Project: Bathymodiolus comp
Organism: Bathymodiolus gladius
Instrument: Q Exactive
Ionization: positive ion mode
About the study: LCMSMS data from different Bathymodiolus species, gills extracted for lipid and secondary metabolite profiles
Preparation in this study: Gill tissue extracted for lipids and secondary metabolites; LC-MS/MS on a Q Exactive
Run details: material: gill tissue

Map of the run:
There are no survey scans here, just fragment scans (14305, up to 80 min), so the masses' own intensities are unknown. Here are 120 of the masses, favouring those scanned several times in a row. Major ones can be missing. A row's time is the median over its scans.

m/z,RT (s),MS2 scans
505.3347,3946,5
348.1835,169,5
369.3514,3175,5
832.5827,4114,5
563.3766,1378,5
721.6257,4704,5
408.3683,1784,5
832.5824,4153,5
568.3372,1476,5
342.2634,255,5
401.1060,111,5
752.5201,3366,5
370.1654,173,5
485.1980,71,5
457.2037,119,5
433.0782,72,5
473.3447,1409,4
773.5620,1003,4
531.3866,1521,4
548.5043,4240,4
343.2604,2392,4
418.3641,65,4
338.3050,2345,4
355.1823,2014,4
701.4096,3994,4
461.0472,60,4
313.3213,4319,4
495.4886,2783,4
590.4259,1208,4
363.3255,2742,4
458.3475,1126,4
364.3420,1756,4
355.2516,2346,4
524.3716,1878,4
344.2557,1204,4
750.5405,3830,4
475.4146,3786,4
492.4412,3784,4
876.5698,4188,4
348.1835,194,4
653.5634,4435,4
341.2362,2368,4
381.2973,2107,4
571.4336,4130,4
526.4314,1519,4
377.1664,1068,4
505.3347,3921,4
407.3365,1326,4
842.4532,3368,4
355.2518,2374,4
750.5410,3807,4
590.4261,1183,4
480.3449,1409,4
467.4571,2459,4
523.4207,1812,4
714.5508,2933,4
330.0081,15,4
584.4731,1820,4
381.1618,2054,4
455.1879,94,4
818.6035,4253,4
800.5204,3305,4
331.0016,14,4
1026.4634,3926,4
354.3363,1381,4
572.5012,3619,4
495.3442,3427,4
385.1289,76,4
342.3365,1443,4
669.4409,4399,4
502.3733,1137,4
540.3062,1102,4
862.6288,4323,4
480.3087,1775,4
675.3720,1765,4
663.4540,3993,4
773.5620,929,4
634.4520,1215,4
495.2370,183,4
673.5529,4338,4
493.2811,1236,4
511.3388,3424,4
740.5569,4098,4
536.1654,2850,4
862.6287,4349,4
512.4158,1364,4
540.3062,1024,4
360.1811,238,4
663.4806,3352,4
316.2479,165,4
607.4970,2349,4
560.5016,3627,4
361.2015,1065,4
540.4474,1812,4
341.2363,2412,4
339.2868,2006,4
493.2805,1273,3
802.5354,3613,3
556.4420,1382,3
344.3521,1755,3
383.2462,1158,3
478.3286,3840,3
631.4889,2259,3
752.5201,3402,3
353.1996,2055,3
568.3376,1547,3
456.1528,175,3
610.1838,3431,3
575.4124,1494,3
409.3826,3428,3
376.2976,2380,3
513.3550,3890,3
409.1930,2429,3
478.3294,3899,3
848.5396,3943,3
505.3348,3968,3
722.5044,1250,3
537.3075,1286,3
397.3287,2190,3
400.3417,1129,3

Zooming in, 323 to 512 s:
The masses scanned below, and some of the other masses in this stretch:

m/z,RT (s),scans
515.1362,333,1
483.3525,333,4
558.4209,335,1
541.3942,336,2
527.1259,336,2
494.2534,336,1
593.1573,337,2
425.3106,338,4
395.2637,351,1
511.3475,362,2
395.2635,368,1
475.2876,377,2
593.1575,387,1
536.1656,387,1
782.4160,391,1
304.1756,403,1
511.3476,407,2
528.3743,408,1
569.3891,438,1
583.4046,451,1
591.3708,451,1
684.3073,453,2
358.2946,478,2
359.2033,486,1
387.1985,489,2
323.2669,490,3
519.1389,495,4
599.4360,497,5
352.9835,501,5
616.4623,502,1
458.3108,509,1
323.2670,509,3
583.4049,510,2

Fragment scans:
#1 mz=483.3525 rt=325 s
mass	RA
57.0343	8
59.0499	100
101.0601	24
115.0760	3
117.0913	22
Putatively PPG (8) (C24H50O9, [M+H]+): CC(COC(C)COC(C)COC(C)CO)OCC(C)OCC(C)OCC(C)OCC(C)O Regioisomers cannot be ruled out by MS2. Belongs to Organic oxygen compounds / Organooxygen compounds.
Assigned peaks: 117.0913: C6H13O2+; 115.0760: C6H11O2+; 59.0499: C3H7O+; 57.0343: C3H5O+

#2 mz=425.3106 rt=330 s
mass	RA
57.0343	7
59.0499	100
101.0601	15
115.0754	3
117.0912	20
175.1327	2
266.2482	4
Level 2: PPG (7) | C21H44O8 | [M+H]+ | CC(O)COC(C)COC(C)COC(C)COC(C)COC(C)COC(C)CO A positional isomer or stereoisomer could give the same spectrum. (Organic oxygen compounds > Organooxygen compounds).
Assigned peaks: 175.1327: C9H19O3+; 117.0912: C6H13O2+; 115.0754: C6H11O2+; 59.0499: C3H7O+; 57.0343: C3H5O+

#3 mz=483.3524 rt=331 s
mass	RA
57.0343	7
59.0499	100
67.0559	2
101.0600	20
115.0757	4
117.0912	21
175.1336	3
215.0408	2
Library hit: PPG (8); C24H50O9; [M+H]+; CC(O)COC(C)COC(C)COC(C)COC(C)COC(C)COC(C)COC(C)CO. Compound class: Organooxygen compounds.
Assigned peaks: 175.1336: C9H19O3+; 117.0912: C6H13O2+; 115.0757: C6H11O2+; 59.0499: C3H7O+; 57.0343: C3H5O+

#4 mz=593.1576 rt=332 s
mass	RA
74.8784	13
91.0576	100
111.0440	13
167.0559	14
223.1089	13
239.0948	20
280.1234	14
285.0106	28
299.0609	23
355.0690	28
Reads as siloxane background ion.

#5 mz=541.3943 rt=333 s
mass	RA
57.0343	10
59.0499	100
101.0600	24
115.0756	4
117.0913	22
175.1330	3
Level 2: PPG (9) | C27H56O10 | [M+H]+ | CC(O)COC(C)COC(C)COC(C)COC(C)COC(C)COC(C)COC(C)COC(C)CO Isomers are not excluded. Compound class: Organic oxygen compounds / Organooxygen compounds.
Assigned peaks: 175.1330: C9H19O3+; 117.0913: C6H13O2+; 115.0756: C6H11O2+; 59.0499: C3H7O+; 57.0343: C3H5O+

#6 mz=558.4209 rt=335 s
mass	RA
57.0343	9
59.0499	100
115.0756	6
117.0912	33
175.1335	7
[M+NH4]+ of C27H56O10: PPG (9), CC(O)COC(C)COC(C)COC(C)COC(C)COC(C)COC(C)COC(C)COC(C)CO, or an isomer much like it. Likely class: Organooxygen compounds.
Assigned peaks: 175.1335: C9H19O3+; 117.0912: C6H13O2+; 115.0756: C6H11O2+; 59.0499: C3H7O+; 57.0343: C3H5O+
Chance of each structure for C27H56O10 [M+NH4]+: PPG (9), CC(O)COC(C)COC(C)COC(C)COC(C)COC(C)COC(C)COC(C)COC(C)CO (49%); none of these (51%)

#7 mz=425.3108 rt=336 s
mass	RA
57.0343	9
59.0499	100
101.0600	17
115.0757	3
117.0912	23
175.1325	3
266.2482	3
[M+H]+ of PPG (7) (C21H44O8); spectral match. CC(O)COC(C)COC(C)COC(C)COC(C)COC(C)COC(C)CO Regioisomers cannot be ruled out by MS2. Belongs to Organooxygen compounds.
Assigned peaks: 175.1325: C9H19O3+; 117.0912: C6H13O2+; 115.0757: C6H11O2+; 59.0499: C3H7O+; 57.0343: C3H5O+

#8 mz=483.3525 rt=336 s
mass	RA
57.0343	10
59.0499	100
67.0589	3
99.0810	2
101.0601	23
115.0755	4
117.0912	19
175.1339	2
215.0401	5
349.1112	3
[M+H]+, C24H50O9, C(OC(C)COC(C)COC(C)COC(C)COC(C)COC(C)CO)C(C)OCC(C)O, PPG (8) [level 2]. Compound class: Organooxygen compounds.
Assigned peaks: 175.1339: C9H19O3+; 117.0912: C6H13O2+; 115.0755: C6H11O2+; 99.0810: C6H11O+; 59.0499: C3H7O+; 57.0343: C3H5O+

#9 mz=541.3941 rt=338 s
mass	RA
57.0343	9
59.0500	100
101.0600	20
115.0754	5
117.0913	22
[M+H]+, C27H56O10, CC(O)COC(C)COC(C)COC(C)COC(C)COC(C)COC(C)COC(C)COC(C)CO, PPG (9) [level 2]. Class: Organooxygen compounds.
Assigned peaks: 117.0913: C6H13O2+; 115.0754: C6H11O2+; 59.0500: C3H7O+; 57.0343: C3H5O+

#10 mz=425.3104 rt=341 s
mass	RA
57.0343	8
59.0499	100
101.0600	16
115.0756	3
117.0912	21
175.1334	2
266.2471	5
[M+H]+, C21H44O8, O(CC(C)OCC(C)OCC(C)O)C(C)COC(C)COC(C)COC(C)CO, PPG (7) [level 2]. Belongs to Organooxygen compounds.
Assigned peaks: 175.1334: C9H19O3+; 117.0912: C6H13O2+; 115.0756: C6H11O2+; 59.0499: C3H7O+; 57.0343: C3H5O+

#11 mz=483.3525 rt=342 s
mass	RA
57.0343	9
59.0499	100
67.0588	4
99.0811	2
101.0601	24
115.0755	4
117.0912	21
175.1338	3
PPG (8), C24H50O9, [M+H]+, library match (level 2). SMILES C(OC(C)COC(C)COC(C)CO)C(C)OCC(C)OCC(C)OCC(C)OCC(C)O No standard was run, so an isomer is possible. Belongs to Organic oxygen compounds > Organooxygen compounds.
Assigned peaks: 175.1338: C9H19O3+; 117.0912: C6H13O2+; 115.0755: C6H11O2+; 99.0811: C6H11O+; 59.0499: C3H7O+; 57.0343: C3H5O+

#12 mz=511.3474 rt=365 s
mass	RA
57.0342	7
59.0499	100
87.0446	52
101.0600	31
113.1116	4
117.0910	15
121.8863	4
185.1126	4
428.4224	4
Ion C25H51O10+, likely [M+H]+ of C25H50O10; structure open.
Assigned peaks: 117.0910: C6H13O2+; 101.0600: C5H9O2+; 87.0446: C4H7O2+; 59.0499: C3H7O+; 57.0342: C3H5O+

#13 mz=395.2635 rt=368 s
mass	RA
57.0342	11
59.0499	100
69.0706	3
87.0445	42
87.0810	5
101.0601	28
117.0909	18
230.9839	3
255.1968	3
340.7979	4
Best ion formula, uncertain: C19H39O8+.
Assigned peaks: 117.0909: C6H13O2+; 101.0601: C5H9O2+; 87.0810: C5H11O+; 87.0445: C4H7O2+; 59.0499: C3H7O+; 57.0342: C3H5O+

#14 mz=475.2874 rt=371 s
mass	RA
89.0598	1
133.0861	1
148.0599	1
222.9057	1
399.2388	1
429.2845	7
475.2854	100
Precursor loses CH2O2 to 429.2845. Tentative formulas, best first: C22H44NaO9+ 0.61. If right, neutral C22H44O9, [M+Na]+. Under C22H44NaO9+: assigned ions: 429.2845 C21H42NaO7+, 133.0861 C6H13O3+, 89.0598 C4H9O2+. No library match.

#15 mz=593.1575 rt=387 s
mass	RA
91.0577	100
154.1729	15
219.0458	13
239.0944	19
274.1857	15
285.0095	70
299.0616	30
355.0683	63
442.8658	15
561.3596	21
Reads as siloxane background ion.

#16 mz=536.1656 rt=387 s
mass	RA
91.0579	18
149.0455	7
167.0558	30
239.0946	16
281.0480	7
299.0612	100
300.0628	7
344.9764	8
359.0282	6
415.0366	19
Reads as siloxane background ion.

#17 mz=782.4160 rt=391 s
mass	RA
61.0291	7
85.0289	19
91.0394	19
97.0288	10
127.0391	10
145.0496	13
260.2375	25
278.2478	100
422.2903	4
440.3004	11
By mass alone: 127.0391 C6H7O3+, 97.0288 C5H5O2+, 91.0394 C3H7O3+, 85.0289 C4H5O2+, 61.0291 C2H5O2+. Formula: undetermined. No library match.

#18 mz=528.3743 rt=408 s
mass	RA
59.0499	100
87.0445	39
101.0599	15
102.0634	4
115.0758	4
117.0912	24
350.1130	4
Ion C25H54NO10+, likely [M+NH4]+ of C25H50O10; structure open. Likely class: Organooxygen compounds.
Assigned peaks: 117.0912: C6H13O2+; 115.0758: C6H11O2+; 101.0599: C5H9O2+; 87.0445: C4H7O2+; 59.0499: C3H7O+

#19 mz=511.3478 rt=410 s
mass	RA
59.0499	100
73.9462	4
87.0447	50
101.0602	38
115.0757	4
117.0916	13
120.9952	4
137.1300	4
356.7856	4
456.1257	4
Ion C25H51O10+, likely [M+H]+ of C25H50O10; structure open.
Assigned peaks: 117.0916: C6H13O2+; 115.0757: C6H11O2+; 101.0602: C5H9O2+; 87.0447: C4H7O2+; 59.0499: C3H7O+

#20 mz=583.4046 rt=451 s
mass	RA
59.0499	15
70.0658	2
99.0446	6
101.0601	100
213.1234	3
By mass alone: 101.0601 C5H9O2+, 99.0446 C5H7O2+. Formula: undetermined. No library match.

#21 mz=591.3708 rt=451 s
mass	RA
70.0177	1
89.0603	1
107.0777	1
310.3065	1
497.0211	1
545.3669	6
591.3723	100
Precursor loses CH2O2 to 545.3669. By mass alone: 89.0603 C4H9O2+. Often a marker: 89.0603 (polyethylene glycol unit); isomers are possible. Tentative formulas, best first: C34H55O6S+ 0.24. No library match.

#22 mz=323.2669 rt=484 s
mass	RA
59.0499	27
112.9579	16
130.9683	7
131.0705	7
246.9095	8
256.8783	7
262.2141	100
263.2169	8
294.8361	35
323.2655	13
Formula: undetermined. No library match.

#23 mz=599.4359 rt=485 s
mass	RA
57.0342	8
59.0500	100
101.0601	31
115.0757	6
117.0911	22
[M+H]+ of C30H62O11; a weak lead is CC(O)COC(C)COC(C)COC(C)COC(C)COCC(C)OCC(C)OCC(C)OCC(C)OCC(C)O or something close to it. Likely class: Organooxygen compounds.
Assigned peaks: 117.0911: C6H13O2+; 115.0757: C6H11O2+; 101.0601: C5H9O2+; 59.0500: C3H7O+; 57.0342: C3H5O+

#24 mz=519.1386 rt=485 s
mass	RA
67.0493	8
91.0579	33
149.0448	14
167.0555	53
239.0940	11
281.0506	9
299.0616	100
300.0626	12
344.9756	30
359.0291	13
Reads as siloxane background ion.

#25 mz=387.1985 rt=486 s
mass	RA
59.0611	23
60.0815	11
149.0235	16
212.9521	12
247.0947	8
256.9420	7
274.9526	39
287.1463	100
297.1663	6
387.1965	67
By mass alone: 149.0235 C8H5O3+. Often a marker: 149.0235 (phthalate); isomers are possible. Formula: undetermined. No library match.

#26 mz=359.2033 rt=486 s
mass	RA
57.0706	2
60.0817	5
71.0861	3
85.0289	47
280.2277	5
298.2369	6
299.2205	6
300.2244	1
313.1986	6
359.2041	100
Precursor loses CH2O2 to 313.1986. By mass alone: 85.0289 C4H5O2+, 71.0861 C5H11+. Often a marker: 85.0289 (the acylcarnitine marker); isomers are possible. Formula: undetermined. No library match.

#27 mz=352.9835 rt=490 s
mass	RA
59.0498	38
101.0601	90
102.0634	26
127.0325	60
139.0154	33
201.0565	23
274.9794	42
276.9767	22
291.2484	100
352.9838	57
By mass alone: 101.0601 C5H9O2+, 59.0498 C3H7O+. Formula: undetermined. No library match.

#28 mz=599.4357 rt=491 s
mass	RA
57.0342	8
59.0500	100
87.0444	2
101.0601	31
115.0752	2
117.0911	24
[M+H]+ of C30H62O11; a weak lead is CC(O)COC(C)COC(C)COC(C)COC(C)COCC(C)OCC(C)OCC(C)OCC(C)OCC(C)O or something close to it. Likely class: Organooxygen compounds.
Assigned peaks: 117.0911: C6H13O2+; 101.0601: C5H9O2+; 59.0500: C3H7O+; 57.0342: C3H5O+

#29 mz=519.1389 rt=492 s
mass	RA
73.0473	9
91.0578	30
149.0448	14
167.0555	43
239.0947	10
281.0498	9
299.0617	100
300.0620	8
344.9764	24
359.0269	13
Reads as siloxane background ion.

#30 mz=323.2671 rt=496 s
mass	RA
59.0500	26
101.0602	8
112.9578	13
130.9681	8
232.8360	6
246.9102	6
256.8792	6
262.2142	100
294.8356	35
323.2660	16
By mass alone: 101.0602 C5H9O2+. Formula: undetermined. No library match.

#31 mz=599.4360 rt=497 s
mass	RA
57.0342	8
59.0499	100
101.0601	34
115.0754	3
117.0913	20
[M+H]+ of C30H62O11; a weak lead is CC(O)COC(C)COC(C)COC(C)COC(C)COCC(C)OCC(C)OCC(C)OCC(C)OCC(C)O or something close to it. Likely class: Organooxygen compounds.
Assigned peaks: 117.0913: C6H13O2+; 101.0601: C5H9O2+; 59.0499: C3H7O+; 57.0342: C3H5O+

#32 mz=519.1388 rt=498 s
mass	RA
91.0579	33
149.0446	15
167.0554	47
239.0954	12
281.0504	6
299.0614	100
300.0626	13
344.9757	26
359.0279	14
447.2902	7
Reads as siloxane background ion.

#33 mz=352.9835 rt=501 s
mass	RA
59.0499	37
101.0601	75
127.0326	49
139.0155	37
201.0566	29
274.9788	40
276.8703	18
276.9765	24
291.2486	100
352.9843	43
By mass alone: 101.0601 C5H9O2+. Formula: undetermined. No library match.

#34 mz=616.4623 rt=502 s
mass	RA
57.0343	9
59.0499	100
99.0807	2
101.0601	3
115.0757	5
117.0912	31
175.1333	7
Tentatively PPG (10), CC(O)COC(C)COC(C)COC(C)COC(C)COC(C)COC(C)COC(C)COC(C)COC(C)CO (C30H62O11, [M+NH4]+). Likely class: Organooxygen compounds.
Assigned peaks: 175.1333: C9H19O3+; 117.0912: C6H13O2+; 115.0757: C6H11O2+; 59.0499: C3H7O+; 57.0343: C3H5O+
Chance of each structure for C30H62O11 [M+NH4]+: PPG (10), CC(O)COC(C)COC(C)COC(C)COC(C)COC(C)COC(C)COC(C)COC(C)COC(C)CO (58%); CC(O)COC(C)COC(C)COC(C)COC(C)COCC(C)OCC(C)OCC(C)OCC(C)OCC(C)O (6%); none of these (36%)

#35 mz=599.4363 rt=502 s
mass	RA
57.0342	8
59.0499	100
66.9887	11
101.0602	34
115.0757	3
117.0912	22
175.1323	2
[M+H]+ of C30H62O11; a weak lead is CC(O)COC(C)COC(C)COC(C)COC(C)COCC(C)OCC(C)OCC(C)OCC(C)OCC(C)O or something close to it. Likely class: Organooxygen compounds.
Assigned peaks: 117.0912: C6H13O2+; 101.0602: C5H9O2+; 59.0499: C3H7O+; 57.0342: C3H5O+

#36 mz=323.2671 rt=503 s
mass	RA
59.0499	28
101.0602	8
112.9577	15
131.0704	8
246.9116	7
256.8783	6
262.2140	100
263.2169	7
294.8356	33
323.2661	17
By mass alone: 101.0602 C5H9O2+. Formula: undetermined. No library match.

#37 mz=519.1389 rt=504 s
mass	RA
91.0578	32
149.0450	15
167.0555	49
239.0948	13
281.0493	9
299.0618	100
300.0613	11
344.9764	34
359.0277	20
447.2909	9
Reads as siloxane background ion.

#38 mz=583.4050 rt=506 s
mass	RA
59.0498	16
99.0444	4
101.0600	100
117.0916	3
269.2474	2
Tentative formulas, best first: C29H59O11+ 0.83. If right, neutral C29H58O11, [M+H]+. Under C29H59O11+: assigned ions: 101.0600 C5H9O2+, 59.0498 C3H7O+. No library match.

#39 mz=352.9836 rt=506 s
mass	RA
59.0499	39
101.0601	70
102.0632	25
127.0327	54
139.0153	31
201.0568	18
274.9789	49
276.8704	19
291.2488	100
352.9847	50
By mass alone: 101.0601 C5H9O2+. Formula: undetermined. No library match.

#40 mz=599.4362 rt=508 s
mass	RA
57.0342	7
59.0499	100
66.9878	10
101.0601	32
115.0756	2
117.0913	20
[M+H]+ of C30H62O11; a weak lead is CC(O)COC(C)COC(C)COC(C)COC(C)COCC(C)OCC(C)OCC(C)OCC(C)OCC(C)O or something close to it. Likely class: Organooxygen compounds.
Assigned peaks: 117.0913: C6H13O2+; 101.0601: C5H9O2+; 59.0499: C3H7O+; 57.0342: C3H5O+

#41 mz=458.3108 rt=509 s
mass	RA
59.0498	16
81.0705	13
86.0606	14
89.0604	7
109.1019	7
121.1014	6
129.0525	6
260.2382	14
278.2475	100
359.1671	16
Best ion formula, uncertain: C24H44NO7+.

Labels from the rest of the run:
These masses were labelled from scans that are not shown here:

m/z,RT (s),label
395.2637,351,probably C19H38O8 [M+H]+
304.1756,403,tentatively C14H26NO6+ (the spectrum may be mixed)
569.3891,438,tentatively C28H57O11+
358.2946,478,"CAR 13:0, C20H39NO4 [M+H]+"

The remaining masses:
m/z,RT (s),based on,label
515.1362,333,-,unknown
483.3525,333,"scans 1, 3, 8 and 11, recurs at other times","putatively PPG (8), C24H50O9 [M+H]+, usually a lab contaminant (perhaps background, or a peak's tail)"
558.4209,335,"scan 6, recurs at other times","PPG (9) or an isomer, C27H56O10 [M+NH4]+, usually a lab contaminant (perhaps background, or a peak's tail)"
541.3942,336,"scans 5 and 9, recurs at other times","putatively PPG (9), C27H56O10 [M+H]+, usually a lab contaminant (perhaps background, or a peak's tail)"
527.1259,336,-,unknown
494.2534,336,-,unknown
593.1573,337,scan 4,probably a siloxane background ion
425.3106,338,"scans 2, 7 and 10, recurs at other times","putatively PPG (7), C21H44O8 [M+H]+, usually a lab contaminant (perhaps background, or a peak's tail)"
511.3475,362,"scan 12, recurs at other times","probably C25H50O10 [M+H]+ (perhaps background, or a peak's tail)"
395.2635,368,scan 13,tentatively C19H39O8+
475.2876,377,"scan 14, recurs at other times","unknown (perhaps background, or a peak's tail)"
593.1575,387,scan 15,probably a siloxane background ion
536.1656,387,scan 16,probably a siloxane background ion
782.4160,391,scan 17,unknown
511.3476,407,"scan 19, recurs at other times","probably C25H50O10 [M+H]+ (perhaps background, or a peak's tail)"
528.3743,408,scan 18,probably C25H50O10 [M+NH4]+
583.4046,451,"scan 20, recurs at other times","unknown (perhaps background, or a peak's tail)"
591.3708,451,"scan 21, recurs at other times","unknown (perhaps background, or a peak's tail)"
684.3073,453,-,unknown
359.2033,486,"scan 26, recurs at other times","unknown (perhaps background, or a peak's tail)"
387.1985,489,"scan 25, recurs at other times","unknown (perhaps background, or a peak's tail)"
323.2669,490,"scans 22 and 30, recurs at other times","unknown (perhaps background, or a peak's tail)"
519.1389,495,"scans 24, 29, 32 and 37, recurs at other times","probably a siloxane background ion (perhaps background, or a peak's tail)"
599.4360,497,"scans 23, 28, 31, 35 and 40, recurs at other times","tentatively CC(O)COC(C)COC(C)COC(C)COC(C)COCC(C)OCC(C)OCC(C)OCC(C)OCC(C)O or an isomer, C30H62O11 [M+H]+, usually a lab contaminant (perhaps background, or a peak's tail)"
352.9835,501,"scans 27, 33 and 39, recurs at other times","unknown (perhaps background, or a peak's tail)"
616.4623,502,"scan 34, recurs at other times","tentatively PPG (10), C30H62O11 [M+NH4]+, usually a lab contaminant (perhaps background, or a peak's tail)"
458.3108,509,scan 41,tentatively C24H44NO7+
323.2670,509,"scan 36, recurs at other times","unknown (perhaps background, or a peak's tail)"
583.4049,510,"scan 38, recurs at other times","unknown (perhaps background, or a peak's tail)"